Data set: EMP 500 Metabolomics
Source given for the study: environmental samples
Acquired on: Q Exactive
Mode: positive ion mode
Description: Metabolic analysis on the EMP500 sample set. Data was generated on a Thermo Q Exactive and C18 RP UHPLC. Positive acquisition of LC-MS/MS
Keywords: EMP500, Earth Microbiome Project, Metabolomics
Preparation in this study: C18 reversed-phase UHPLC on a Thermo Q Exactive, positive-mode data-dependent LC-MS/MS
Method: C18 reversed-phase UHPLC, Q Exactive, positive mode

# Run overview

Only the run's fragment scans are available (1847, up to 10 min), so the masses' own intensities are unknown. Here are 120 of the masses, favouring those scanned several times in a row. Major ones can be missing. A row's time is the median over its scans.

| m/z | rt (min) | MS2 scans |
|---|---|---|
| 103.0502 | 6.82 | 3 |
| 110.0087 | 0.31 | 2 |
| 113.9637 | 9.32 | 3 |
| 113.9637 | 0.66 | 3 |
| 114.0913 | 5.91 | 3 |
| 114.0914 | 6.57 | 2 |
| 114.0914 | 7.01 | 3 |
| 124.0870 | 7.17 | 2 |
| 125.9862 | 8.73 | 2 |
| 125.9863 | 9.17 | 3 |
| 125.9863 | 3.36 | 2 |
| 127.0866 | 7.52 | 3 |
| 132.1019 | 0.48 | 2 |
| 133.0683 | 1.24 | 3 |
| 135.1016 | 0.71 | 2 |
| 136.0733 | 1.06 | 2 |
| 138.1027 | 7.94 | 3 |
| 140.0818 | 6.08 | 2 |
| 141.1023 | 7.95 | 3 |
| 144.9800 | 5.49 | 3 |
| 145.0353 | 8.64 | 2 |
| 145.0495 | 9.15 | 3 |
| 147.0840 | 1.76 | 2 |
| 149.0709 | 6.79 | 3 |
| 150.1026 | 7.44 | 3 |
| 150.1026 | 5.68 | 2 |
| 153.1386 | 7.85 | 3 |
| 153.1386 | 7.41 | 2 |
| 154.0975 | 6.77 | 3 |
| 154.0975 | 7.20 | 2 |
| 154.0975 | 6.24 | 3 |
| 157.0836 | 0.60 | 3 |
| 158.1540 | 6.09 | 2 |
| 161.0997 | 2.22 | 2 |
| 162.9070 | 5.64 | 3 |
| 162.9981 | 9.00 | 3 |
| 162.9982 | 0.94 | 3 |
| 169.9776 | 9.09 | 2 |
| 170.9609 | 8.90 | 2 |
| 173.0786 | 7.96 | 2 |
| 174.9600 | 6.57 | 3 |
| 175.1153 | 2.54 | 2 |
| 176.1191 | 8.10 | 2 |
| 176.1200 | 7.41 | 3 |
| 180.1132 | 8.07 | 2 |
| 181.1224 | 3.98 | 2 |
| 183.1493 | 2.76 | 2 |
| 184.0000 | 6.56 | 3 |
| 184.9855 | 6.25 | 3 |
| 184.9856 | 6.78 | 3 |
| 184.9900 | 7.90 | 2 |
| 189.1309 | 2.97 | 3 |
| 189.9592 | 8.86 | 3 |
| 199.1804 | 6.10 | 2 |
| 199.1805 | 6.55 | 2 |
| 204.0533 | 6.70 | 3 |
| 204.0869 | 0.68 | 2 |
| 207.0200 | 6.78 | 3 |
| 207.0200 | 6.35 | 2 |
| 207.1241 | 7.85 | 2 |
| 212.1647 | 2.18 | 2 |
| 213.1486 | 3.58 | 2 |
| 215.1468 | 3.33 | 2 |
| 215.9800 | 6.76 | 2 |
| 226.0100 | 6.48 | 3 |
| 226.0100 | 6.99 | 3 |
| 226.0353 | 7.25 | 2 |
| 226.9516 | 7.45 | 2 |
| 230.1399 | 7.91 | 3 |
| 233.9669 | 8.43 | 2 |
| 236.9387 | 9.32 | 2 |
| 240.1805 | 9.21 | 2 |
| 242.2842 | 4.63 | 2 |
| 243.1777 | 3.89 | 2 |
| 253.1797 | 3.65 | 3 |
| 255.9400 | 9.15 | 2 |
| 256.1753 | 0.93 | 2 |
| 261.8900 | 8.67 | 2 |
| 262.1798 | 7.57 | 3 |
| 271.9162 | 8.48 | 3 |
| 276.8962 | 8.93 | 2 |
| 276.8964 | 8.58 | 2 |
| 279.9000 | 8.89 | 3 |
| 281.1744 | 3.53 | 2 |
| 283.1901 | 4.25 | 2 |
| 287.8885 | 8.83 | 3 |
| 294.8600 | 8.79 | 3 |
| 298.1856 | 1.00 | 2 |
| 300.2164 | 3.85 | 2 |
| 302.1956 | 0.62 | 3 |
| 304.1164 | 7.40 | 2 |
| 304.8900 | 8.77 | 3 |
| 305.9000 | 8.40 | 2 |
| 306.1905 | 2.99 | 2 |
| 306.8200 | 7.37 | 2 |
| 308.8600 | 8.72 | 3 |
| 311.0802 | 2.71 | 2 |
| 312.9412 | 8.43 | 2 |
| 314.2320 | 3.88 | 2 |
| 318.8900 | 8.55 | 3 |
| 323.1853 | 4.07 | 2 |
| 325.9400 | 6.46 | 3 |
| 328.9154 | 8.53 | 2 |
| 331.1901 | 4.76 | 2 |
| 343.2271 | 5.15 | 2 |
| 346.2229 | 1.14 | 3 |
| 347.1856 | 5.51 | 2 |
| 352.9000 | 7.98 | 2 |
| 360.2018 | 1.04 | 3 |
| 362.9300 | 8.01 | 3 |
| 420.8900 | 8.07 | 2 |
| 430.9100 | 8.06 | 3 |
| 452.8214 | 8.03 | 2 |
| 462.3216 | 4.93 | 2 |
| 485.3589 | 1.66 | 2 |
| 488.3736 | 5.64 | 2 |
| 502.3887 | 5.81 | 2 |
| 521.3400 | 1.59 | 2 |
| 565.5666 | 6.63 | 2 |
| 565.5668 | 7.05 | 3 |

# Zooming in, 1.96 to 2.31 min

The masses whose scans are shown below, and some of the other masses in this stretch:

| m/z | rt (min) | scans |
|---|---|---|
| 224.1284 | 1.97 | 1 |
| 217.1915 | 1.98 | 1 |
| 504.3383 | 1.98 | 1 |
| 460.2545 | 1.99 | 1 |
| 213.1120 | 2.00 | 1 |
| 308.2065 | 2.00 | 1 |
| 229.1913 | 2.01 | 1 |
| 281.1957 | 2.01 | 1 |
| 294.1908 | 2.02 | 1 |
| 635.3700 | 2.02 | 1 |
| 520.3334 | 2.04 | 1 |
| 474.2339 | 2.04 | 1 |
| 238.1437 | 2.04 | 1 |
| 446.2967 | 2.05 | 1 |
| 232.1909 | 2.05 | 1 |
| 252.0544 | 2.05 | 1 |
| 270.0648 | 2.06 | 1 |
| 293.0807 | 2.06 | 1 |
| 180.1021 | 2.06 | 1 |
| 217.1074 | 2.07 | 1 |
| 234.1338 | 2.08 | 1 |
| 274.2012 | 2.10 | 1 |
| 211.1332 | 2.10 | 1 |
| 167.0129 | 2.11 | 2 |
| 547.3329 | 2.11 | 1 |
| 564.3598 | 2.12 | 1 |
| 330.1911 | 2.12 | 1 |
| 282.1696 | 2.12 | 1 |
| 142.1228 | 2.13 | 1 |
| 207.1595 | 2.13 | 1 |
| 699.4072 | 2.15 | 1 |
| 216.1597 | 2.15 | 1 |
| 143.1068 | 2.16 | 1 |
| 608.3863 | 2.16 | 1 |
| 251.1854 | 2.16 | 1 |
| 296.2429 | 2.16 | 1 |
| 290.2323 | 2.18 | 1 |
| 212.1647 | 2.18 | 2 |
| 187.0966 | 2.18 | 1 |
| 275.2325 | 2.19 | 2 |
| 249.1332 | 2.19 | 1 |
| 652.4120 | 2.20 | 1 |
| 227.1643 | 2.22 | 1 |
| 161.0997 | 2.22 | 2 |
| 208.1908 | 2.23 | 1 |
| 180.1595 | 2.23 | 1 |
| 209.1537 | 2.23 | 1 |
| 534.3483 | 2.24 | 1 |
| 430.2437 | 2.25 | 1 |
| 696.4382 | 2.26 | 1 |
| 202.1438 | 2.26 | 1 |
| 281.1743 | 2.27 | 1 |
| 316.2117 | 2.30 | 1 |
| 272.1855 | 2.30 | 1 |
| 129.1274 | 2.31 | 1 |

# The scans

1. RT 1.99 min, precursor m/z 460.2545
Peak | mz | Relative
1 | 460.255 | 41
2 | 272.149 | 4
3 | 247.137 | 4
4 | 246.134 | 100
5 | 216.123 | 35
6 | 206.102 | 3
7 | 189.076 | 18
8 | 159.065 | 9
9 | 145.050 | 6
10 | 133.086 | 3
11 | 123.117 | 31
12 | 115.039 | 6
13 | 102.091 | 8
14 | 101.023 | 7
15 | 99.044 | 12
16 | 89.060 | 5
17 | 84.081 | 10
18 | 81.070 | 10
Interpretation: Likely formula C22H37NO9 ([M+H]+, ion C22H38NO9+). (p = 0.87).
Annotated peaks: 460.255 C22H38NO9+ (precursor); 272.149 C13H22NO5+; 246.134 C11H20NO5+; 216.123 C10H18NO4+; 189.076 C8H13O5+; 159.065 C7H11O4+; 145.050 C6H9O4+; 123.117 C9H15+; 115.039 C5H7O3+; 102.091 C5H12NO+; 101.023 C4H5O3+; 99.044 C5H7O2+; 89.060 C4H9O2+; 84.081 C5H10N+; 81.070 C6H9+
Ranked candidates for C22H37NO9 [M+H]+: 0.20 COC(=O)CCC(=O)OC1CC(C)(C)N(CCOC(=O)CCC(=O)OCCO)C(C)(C)C1 (in silico); 0.80 not listed

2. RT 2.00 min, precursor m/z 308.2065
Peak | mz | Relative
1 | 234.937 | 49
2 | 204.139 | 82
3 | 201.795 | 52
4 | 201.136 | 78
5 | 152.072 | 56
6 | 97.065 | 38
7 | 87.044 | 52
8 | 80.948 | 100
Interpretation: Ion formula probably C14H30NO6+. Another ion of the same compound would help confirm this. (p = 0.66).
Annotated peaks: 204.139 C13H18NO+; 152.072 C8H10NO2+; 97.065 C6H9O+; 87.044 C4H7O2+

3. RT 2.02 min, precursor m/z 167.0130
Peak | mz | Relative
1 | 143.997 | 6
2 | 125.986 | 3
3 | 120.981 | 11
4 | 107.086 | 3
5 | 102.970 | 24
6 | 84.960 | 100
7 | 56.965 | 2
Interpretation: Likely inorganic or metal-containing ion. (p = 0.80)

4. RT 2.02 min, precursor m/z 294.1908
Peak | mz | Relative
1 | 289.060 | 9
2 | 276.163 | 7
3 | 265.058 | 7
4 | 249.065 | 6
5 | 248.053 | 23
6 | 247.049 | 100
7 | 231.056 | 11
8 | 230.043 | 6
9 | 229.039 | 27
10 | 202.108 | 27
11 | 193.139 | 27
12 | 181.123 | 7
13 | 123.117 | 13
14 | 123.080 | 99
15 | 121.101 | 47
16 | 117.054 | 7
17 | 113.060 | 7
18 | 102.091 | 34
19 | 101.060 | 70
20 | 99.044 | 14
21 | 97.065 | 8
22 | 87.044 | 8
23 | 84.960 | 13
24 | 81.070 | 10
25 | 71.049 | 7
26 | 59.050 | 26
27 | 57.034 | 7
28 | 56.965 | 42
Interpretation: Ion formula probably C13H28NO6+. Another ion of the same compound would help confirm this. (p = 0.84).
Annotated peaks: 181.123 C11H17O2+; 123.117 C9H15+; 123.080 C8H11O+; 121.101 C9H13+; 117.054 C5H9O3+; 113.060 C6H9O2+; 102.091 C5H12NO+; 101.060 C5H9O2+; 99.044 C5H7O2+; 97.065 C6H9O+; 87.044 C4H7O2+; 81.070 C6H9+; 71.049 C4H7O+; 59.050 C3H7O+; 57.034 C3H5O+

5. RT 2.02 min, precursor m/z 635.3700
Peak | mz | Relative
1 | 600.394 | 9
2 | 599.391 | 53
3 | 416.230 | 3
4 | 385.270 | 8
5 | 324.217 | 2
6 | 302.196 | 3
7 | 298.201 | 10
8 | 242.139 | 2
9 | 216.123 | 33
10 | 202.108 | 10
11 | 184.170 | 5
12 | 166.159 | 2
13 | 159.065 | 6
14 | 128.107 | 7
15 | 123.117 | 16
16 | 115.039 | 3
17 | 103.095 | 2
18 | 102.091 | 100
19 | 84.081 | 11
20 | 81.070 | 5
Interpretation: Fragments with one fitting formula: 123.117 C9H15+, 102.091 C5H12NO+, 84.081 C5H10N+.

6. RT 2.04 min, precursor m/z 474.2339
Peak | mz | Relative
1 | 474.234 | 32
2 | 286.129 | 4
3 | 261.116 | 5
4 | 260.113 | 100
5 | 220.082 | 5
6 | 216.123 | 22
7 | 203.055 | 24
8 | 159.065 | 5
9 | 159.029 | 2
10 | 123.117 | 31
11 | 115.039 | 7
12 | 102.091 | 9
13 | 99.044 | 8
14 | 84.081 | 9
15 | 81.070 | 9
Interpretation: Ion formula probably C22H36NO10+. (p = 0.70).
Annotated peaks: 474.234 C22H36NO10+ (precursor); 260.113 C11H18NO6+; 220.082 C8H14NO6+; 216.123 C10H18NO4+; 203.055 C8H11O6+; 159.065 C7H11O4+; 123.117 C9H15+; 115.039 C5H7O3+; 102.091 C5H12NO+; 99.044 C5H7O2+; 84.081 C5H10N+; 81.070 C6H9+

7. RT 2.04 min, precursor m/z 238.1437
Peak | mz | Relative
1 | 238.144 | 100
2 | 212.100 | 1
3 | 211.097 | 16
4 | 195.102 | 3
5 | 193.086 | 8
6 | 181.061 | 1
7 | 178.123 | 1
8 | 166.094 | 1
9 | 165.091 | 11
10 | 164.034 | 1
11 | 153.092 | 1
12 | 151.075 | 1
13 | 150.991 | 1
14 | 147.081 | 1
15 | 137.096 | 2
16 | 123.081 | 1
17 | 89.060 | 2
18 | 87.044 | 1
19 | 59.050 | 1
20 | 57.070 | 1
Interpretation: Ion formula probably C13H20NO3+. A better scan would help confirm this. (p = 0.79).
Annotated peaks: 238.144 C13H20NO3+ (precursor); 195.102 C11H15O3+ (loss of C2H5N); 193.086 C11H13O3+ (loss of C2H7N); 178.123 C11H16NO+ (loss of C2H4O2); 165.091 C10H13O2+ (loss of C3H7NO); 153.092 C9H13O2+ (loss of C4H7NO); 151.075 C9H11O2+ (loss of C4H9NO); 147.081 C10H11O+ (loss of C3H9NO2); 137.096 C9H13O+; 123.081 C8H11O+; 87.044 C4H7O2+; 59.050 C3H7O+

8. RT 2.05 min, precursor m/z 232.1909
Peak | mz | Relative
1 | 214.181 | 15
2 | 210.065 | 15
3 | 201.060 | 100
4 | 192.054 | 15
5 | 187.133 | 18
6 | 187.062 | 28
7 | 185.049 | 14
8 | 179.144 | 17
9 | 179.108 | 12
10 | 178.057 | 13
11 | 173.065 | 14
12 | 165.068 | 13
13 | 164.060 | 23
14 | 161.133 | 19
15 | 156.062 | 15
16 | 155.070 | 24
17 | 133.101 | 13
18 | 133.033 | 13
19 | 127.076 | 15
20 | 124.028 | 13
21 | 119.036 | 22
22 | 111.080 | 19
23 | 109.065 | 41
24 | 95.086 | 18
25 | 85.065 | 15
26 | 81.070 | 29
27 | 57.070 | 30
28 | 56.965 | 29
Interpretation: Ion formula probably C12H26NO3+. Much of the strong signal is not assigned to this ion.

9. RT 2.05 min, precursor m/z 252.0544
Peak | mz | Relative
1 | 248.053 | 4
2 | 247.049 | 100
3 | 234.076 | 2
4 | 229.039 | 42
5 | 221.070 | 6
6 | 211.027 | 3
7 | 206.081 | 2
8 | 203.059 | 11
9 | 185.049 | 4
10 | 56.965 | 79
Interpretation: Reads as calcium adduct ion (CaC10H14NO4+). (p = 0.74)

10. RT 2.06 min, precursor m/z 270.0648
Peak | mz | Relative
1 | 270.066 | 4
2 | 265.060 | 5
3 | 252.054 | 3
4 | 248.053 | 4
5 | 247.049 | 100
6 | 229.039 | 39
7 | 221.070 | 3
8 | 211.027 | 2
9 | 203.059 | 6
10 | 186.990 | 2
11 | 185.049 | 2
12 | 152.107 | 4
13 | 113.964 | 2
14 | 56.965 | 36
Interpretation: Reads as calcium adduct ion (CaC10H16NO5+). (p = 0.78)

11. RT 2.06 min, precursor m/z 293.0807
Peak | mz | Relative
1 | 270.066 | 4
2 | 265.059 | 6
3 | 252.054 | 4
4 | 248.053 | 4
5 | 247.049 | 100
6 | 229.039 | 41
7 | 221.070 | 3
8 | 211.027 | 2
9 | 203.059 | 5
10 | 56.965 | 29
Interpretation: Likely metal adduct ion. (p = 0.62)

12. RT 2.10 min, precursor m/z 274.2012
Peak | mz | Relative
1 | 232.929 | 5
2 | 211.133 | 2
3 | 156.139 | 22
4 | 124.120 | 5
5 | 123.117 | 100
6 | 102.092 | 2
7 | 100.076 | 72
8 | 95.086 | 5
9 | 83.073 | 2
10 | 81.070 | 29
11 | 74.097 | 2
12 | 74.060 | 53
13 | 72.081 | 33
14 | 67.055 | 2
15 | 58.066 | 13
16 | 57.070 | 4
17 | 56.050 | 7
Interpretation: Likely formula C14H27NO4 ([M+H]+, ion C14H28NO4+). (p = 0.74).
Annotated peaks: 156.139 C9H18NO+; 123.117 C9H15+; 100.076 C5H10NO+; 95.086 C7H11+; 81.070 C6H9+; 74.060 C3H8NO+; 72.081 C4H10N+; 58.066 C3H8N+; 56.050 C3H6N+

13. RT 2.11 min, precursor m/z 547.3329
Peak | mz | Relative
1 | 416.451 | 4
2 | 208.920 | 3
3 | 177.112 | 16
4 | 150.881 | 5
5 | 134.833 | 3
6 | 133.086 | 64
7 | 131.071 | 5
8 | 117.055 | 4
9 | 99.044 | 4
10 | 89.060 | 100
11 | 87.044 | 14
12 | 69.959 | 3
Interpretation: Likely dodecaethylene glycol, OCCOCCOCCOCCOCCOCCOCCOCCOCCOCCOCCOCCO (C24H50O13, [M+H]+). (p = 0.83). Likely class: Organooxygen compounds.
Annotated peaks: 177.112 C8H17O4+ from *CCOCCOCCOCCO; 133.086 C6H13O3+ from *CCOCCOCCO; 131.071 C6H11O3+; 99.044 C5H7O2+; 89.060 C4H9O2+ from *CCOCCO; 87.044 C4H7O2+
Ranked candidates for C24H50O13 [M+H]+: 0.83 dodecaethylene glycol, OCCOCCOCCOCCOCCOCCOCCOCCOCCOCCOCCOCCO; 0.17 not listed

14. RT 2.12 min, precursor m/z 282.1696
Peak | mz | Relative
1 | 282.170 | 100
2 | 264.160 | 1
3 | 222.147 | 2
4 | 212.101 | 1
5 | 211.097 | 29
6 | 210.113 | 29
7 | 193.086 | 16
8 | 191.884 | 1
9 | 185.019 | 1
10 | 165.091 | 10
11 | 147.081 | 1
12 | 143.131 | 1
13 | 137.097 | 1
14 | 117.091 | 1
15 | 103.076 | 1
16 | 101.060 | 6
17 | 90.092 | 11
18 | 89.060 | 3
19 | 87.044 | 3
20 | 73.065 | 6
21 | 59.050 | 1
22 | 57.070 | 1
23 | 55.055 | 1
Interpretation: Composition C15H24NO4+; not identified further. (p = 0.99).
Annotated peaks: 282.170 C15H24NO4+ (precursor); 264.160 C15H22NO3+ (loss of H2O); 211.097 C11H15O4+ (loss of C4H9N); 210.113 C11H16NO3+ (loss of C4H8O); 193.086 C11H13O3+ (loss of C4H11NO); 165.091 C10H13O2+; 101.060 C5H9O2+; 90.092 C4H12NO+; 87.044 C4H7O2+; 73.065 C4H9O+; 59.050 C3H7O+; 55.055 C4H7+

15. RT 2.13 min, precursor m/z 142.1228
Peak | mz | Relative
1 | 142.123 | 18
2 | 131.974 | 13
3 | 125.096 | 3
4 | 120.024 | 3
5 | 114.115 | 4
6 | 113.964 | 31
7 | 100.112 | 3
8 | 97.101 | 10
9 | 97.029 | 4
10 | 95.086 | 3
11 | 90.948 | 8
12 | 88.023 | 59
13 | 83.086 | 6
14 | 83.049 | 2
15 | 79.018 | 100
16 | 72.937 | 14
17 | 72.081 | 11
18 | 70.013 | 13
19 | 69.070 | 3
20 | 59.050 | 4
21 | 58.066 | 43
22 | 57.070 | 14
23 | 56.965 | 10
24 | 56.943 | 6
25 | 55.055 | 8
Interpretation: Composition C8H16NO+; not identified further. A better scan would help confirm this. Much of the strong signal is not assigned to this ion.

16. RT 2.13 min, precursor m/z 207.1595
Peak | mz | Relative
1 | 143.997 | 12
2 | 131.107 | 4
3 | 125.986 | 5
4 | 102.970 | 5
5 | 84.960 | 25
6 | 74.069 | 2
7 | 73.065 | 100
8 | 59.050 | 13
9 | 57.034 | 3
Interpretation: Likely formula C10H22O4 ([M+H]+, ion C10H23O4+). (p = 0.95). Likely class: Organooxygen compounds.
Annotated peaks: 131.107 C7H15O2+ (loss of C3H8O2); 73.065 C4H9O+; 59.050 C3H7O+
Ranked candidates for C10H22O4 [M+H]+: 0.48 COCC(C)OCC(C)OCC(C)O; 0.11 2-[2-(2-methoxypropoxy)propoxy]propan-1-ol, COC(C)COC(C)COC(C)CO; 0.04 2-[1-(1-methoxypropan-2-yloxy)propan-2-yloxy]propan-1-ol, COCC(C)OCC(C)OC(C)CO; 0.04 1-[1-(2-methoxypropoxy)propan-2-yloxy]propan-2-ol, COC(C)COCC(C)OCC(C)O; 0.33 not listed

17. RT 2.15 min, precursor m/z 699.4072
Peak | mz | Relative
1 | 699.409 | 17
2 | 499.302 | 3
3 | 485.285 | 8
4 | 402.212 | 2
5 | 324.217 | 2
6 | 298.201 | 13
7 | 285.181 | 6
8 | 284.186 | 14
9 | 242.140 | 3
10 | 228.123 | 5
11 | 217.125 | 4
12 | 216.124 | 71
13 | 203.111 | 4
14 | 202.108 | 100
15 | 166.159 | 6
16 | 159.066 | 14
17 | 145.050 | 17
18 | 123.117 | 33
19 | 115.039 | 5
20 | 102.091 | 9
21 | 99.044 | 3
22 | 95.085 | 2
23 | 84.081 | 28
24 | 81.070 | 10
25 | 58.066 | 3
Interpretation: Likely formula C18H27N3O4 ([2M+H]+, ion C36H55N6O8+). Another ion of the same compound would help confirm this. (p = 0.72).
Annotated peaks: 699.409 C36H55N6O8+ (precursor); 485.285 C24H41N2O8+; 284.186 C15H26NO4+; 228.123 C11H18NO4+; 202.108 C9H16NO4+; 166.159 C11H20N+; 159.066 C7H11O4+; 145.050 C6H9O4+; 123.117 C9H15+; 115.039 C5H7O3+; 102.091 C5H12NO+; 84.081 C5H10N+; 81.070 C6H9+

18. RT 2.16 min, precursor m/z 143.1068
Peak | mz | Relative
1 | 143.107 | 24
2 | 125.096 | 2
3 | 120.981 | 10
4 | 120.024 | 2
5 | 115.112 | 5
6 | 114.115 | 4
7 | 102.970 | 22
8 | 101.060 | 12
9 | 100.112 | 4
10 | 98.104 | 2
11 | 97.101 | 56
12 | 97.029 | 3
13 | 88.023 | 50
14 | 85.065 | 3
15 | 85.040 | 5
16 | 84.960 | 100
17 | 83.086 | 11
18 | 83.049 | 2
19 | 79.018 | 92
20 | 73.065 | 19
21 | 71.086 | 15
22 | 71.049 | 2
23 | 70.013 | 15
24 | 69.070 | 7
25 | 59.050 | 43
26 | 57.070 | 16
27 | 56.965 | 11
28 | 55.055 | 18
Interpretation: Likely formula C8H14O2 ([M+H]+, ion C8H15O2+). Much of the strong signal is not assigned to this ion.

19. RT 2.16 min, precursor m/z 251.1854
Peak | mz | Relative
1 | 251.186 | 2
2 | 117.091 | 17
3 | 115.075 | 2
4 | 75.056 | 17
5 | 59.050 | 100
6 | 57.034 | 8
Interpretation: [M+H]+ of C12H26O5; best candidate, uncertain: Tetrapropylene glycol, CC(O)COC(C)COC(C)COC(C)CO. (p = 0.52). Likely class: Organooxygen compounds.
Annotated peaks: 251.186 C12H27O5+ (precursor); 117.091 C6H13O2+; 59.050 C3H7O+; 57.034 C3H5O+
Ranked candidates for C12H26O5 [M+H]+: 0.52 Tetrapropylene glycol, CC(O)COC(C)COC(C)COC(C)CO; 0.07 CC(O)COCC(C)OC(C)COCC(C)O; 0.06 1-[2-[2-(2-hydroxypropoxy)propoxy]propoxy]propan-2-ol, CC(O)COCC(C)OCC(C)OCC(C)O; 0.04 3-[3-[3-(3-hydroxypropoxy)propoxy]propoxy]propan-1-ol, OCCCOCCCOCCCOCCCO; 0.31 not listed

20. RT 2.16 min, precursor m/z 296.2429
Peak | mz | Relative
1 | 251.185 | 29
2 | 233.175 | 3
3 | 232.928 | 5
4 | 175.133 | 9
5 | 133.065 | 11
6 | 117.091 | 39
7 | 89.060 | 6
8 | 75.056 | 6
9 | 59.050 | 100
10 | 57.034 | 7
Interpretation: Likely formula C14H30O5 ([M+NH4]+, ion C14H34NO5+). (p = 0.70).
Annotated peaks: 251.185 C12H27O5+ (loss of C2H7N); 117.091 C6H13O2+; 89.060 C4H9O2+; 59.050 C3H7O+; 57.034 C3H5O+
Ranked candidates for C14H30O5 [M+NH4]+: 0.27 CCOCC(C)OCC(C)OCC(C)OCC(C)O; 0.08 2-[2-[2-(2-ethoxypropoxy)propoxy]propoxy]propan-1-ol, CCOC(C)COC(C)COC(C)COC(C)CO; 0.03 CCOCCCOCCCOCCCOCCCO (in silico); 0.62 not listed

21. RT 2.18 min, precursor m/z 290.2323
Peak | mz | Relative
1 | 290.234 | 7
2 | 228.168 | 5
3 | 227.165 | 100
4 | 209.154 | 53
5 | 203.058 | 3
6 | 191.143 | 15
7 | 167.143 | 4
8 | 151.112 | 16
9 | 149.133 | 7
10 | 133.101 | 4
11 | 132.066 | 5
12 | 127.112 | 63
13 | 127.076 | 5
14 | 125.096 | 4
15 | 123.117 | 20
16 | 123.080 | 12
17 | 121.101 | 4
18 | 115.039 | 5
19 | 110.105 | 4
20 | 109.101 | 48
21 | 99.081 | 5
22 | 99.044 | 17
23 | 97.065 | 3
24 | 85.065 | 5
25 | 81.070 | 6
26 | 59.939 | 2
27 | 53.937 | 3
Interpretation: Likely formula C15H28O4 ([M+NH4]+, ion C15H32NO4+). (p = 0.83).
Annotated peaks: 290.234 C15H32NO4+ (precursor); 227.165 C13H23O3+; 209.154 C13H21O2+; 191.143 C13H19O+; 151.112 C10H15O+; 149.133 C11H17+; 127.112 C8H15O+; 127.076 C7H11O2+; 123.117 C9H15+; 123.080 C8H11O+; 115.039 C5H7O3+; 109.101 C8H13+; 99.081 C6H11O+; 99.044 C5H7O2+; 85.065 C5H9O+; 81.070 C6H9+

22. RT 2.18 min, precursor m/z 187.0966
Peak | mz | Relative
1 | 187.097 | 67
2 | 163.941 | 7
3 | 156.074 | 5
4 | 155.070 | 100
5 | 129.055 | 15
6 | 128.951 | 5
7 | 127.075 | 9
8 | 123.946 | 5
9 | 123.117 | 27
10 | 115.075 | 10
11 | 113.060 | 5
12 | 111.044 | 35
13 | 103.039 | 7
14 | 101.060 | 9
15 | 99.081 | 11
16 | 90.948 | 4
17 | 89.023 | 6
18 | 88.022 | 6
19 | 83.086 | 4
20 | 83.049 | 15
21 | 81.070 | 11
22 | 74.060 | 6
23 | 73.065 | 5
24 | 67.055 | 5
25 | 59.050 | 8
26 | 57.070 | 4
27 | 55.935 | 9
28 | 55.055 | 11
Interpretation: Likely formula C9H14O4 ([M+H]+, ion C9H15O4+). (p = 0.71).
Annotated peaks: 187.097 C9H15O4+ (precursor); 155.070 C8H11O3+ (loss of CH4O); 129.055 C6H9O3+ (loss of C3H6O); 127.075 C7H11O2+ (loss of C2H4O2); 115.075 C6H11O2+ (loss of C3H4O2); 113.060 C6H9O2+ (loss of C3H6O2); 111.044 C6H7O2+ (loss of C3H8O2); 103.039 C4H7O3+ (loss of C5H8O); 101.060 C5H9O2+ (loss of C4H6O2); 99.081 C6H11O+ (loss of C3H4O3); 89.023 C3H5O3+ (loss of C6H10O); 83.086 C6H11+; 83.049 C5H7O+; 81.070 C6H9+; 73.065 C4H9O+; 67.055 C5H7+; 59.050 C3H7O+; 57.070 C4H9+; 55.055 C4H7+

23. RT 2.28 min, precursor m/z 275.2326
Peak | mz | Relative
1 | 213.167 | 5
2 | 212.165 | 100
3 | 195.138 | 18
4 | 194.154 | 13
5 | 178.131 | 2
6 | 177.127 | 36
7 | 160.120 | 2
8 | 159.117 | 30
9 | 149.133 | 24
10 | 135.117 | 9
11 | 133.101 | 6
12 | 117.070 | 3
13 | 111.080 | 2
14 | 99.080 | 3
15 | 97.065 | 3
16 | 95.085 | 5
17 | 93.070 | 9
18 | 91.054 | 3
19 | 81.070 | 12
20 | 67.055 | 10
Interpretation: Fragments with one fitting formula: 67.055 C5H7+. Tentative formulas, best first: C14H31N2O3+ 0.10.

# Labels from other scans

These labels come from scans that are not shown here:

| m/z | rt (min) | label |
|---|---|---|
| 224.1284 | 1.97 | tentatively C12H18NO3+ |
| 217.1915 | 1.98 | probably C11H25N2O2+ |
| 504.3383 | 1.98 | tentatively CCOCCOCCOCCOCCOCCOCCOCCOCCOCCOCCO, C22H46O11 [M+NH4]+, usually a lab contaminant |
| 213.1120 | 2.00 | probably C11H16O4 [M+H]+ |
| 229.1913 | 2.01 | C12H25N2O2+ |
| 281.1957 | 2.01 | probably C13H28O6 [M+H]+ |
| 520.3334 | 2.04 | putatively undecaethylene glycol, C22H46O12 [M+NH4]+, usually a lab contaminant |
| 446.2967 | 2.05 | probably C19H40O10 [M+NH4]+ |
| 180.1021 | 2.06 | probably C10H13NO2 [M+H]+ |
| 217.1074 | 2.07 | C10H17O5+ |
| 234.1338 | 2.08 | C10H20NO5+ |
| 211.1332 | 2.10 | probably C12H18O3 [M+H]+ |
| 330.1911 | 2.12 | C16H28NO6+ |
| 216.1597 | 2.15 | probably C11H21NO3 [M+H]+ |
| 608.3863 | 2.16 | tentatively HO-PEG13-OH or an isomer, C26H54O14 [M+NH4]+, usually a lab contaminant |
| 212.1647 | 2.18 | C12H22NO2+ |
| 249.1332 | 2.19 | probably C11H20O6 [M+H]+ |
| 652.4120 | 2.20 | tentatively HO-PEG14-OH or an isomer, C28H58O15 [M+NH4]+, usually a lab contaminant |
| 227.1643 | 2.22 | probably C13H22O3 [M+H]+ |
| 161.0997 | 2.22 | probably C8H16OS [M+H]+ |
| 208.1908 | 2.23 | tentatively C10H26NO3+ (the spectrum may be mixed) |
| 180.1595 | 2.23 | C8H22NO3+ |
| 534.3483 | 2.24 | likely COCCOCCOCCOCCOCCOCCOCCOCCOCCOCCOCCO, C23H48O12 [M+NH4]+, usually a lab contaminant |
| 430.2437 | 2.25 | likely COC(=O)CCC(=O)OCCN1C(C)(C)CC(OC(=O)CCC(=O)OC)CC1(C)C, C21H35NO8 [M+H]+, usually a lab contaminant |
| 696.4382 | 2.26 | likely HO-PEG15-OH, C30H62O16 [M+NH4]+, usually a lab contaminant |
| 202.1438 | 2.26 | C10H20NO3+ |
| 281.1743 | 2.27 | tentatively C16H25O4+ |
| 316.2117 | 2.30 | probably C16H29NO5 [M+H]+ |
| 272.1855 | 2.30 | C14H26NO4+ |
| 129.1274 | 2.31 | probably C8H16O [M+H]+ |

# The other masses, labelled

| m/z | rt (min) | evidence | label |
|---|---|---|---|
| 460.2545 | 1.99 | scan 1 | probably C22H37NO9 [M+H]+ |
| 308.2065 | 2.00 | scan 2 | tentatively C14H30NO6+ |
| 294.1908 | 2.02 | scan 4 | tentatively C13H28NO6+ |
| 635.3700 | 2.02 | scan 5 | unknown |
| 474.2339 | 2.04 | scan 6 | tentatively C22H36NO10+ |
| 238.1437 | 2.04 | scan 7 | tentatively C13H20NO3+ |
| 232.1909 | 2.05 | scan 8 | tentatively C12H26NO3+ (the spectrum may be mixed) |
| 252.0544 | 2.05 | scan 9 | probably a calcium adduct ion |
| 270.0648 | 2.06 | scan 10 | probably a calcium adduct ion |
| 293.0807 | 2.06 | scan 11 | probably a metal adduct ion |
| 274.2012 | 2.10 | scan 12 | probably C14H27NO4 [M+H]+ |
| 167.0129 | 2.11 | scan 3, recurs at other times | probably an inorganic or metal-containing ion (perhaps background, or a peak's tail) |
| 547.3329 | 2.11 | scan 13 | likely dodecaethylene glycol, C24H50O13 [M+H]+, usually a lab contaminant |
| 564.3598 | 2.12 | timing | probably [M+NH4]+ of the molecule that gives 547.3329 (likely dodecaethylene glycol), usually a lab contaminant |
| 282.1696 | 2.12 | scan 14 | C15H24NO4+ |
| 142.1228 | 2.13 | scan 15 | probably C8H16NO+ (the spectrum may be mixed) |
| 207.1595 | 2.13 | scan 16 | probably C10H22O4 [M+H]+ |
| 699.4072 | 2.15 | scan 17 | probably C18H27N3O4 [2M+H]+ |
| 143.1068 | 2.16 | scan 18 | probably C8H14O2 [M+H]+ (the spectrum may be mixed) |
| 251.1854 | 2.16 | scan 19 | tentatively Tetrapropylene glycol, C12H26O5 [M+H]+, usually a lab contaminant |
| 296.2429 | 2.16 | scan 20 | probably C14H30O5 [M+NH4]+ |
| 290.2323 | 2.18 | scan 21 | probably C15H28O4 [M+NH4]+ |
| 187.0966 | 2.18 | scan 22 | probably C9H14O4 [M+H]+ |
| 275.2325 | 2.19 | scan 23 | unknown |
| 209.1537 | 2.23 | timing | probably [M+H-H2O]+ of the molecule that gives 227.1643 (C13H22O3) |

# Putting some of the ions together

- At 2.11 min, 2 masses probably come from one molecule, likely dodecaethylene glycol (C24H50O13), usually a lab contaminant: 547.3329 [M+H]+ and 564.3598 [M+NH4]+.
- At 2.22 min, 2 masses probably come from one molecule, C13H22O3: 227.1643 [M+H]+ and 209.1537 [M+H-H2O]+.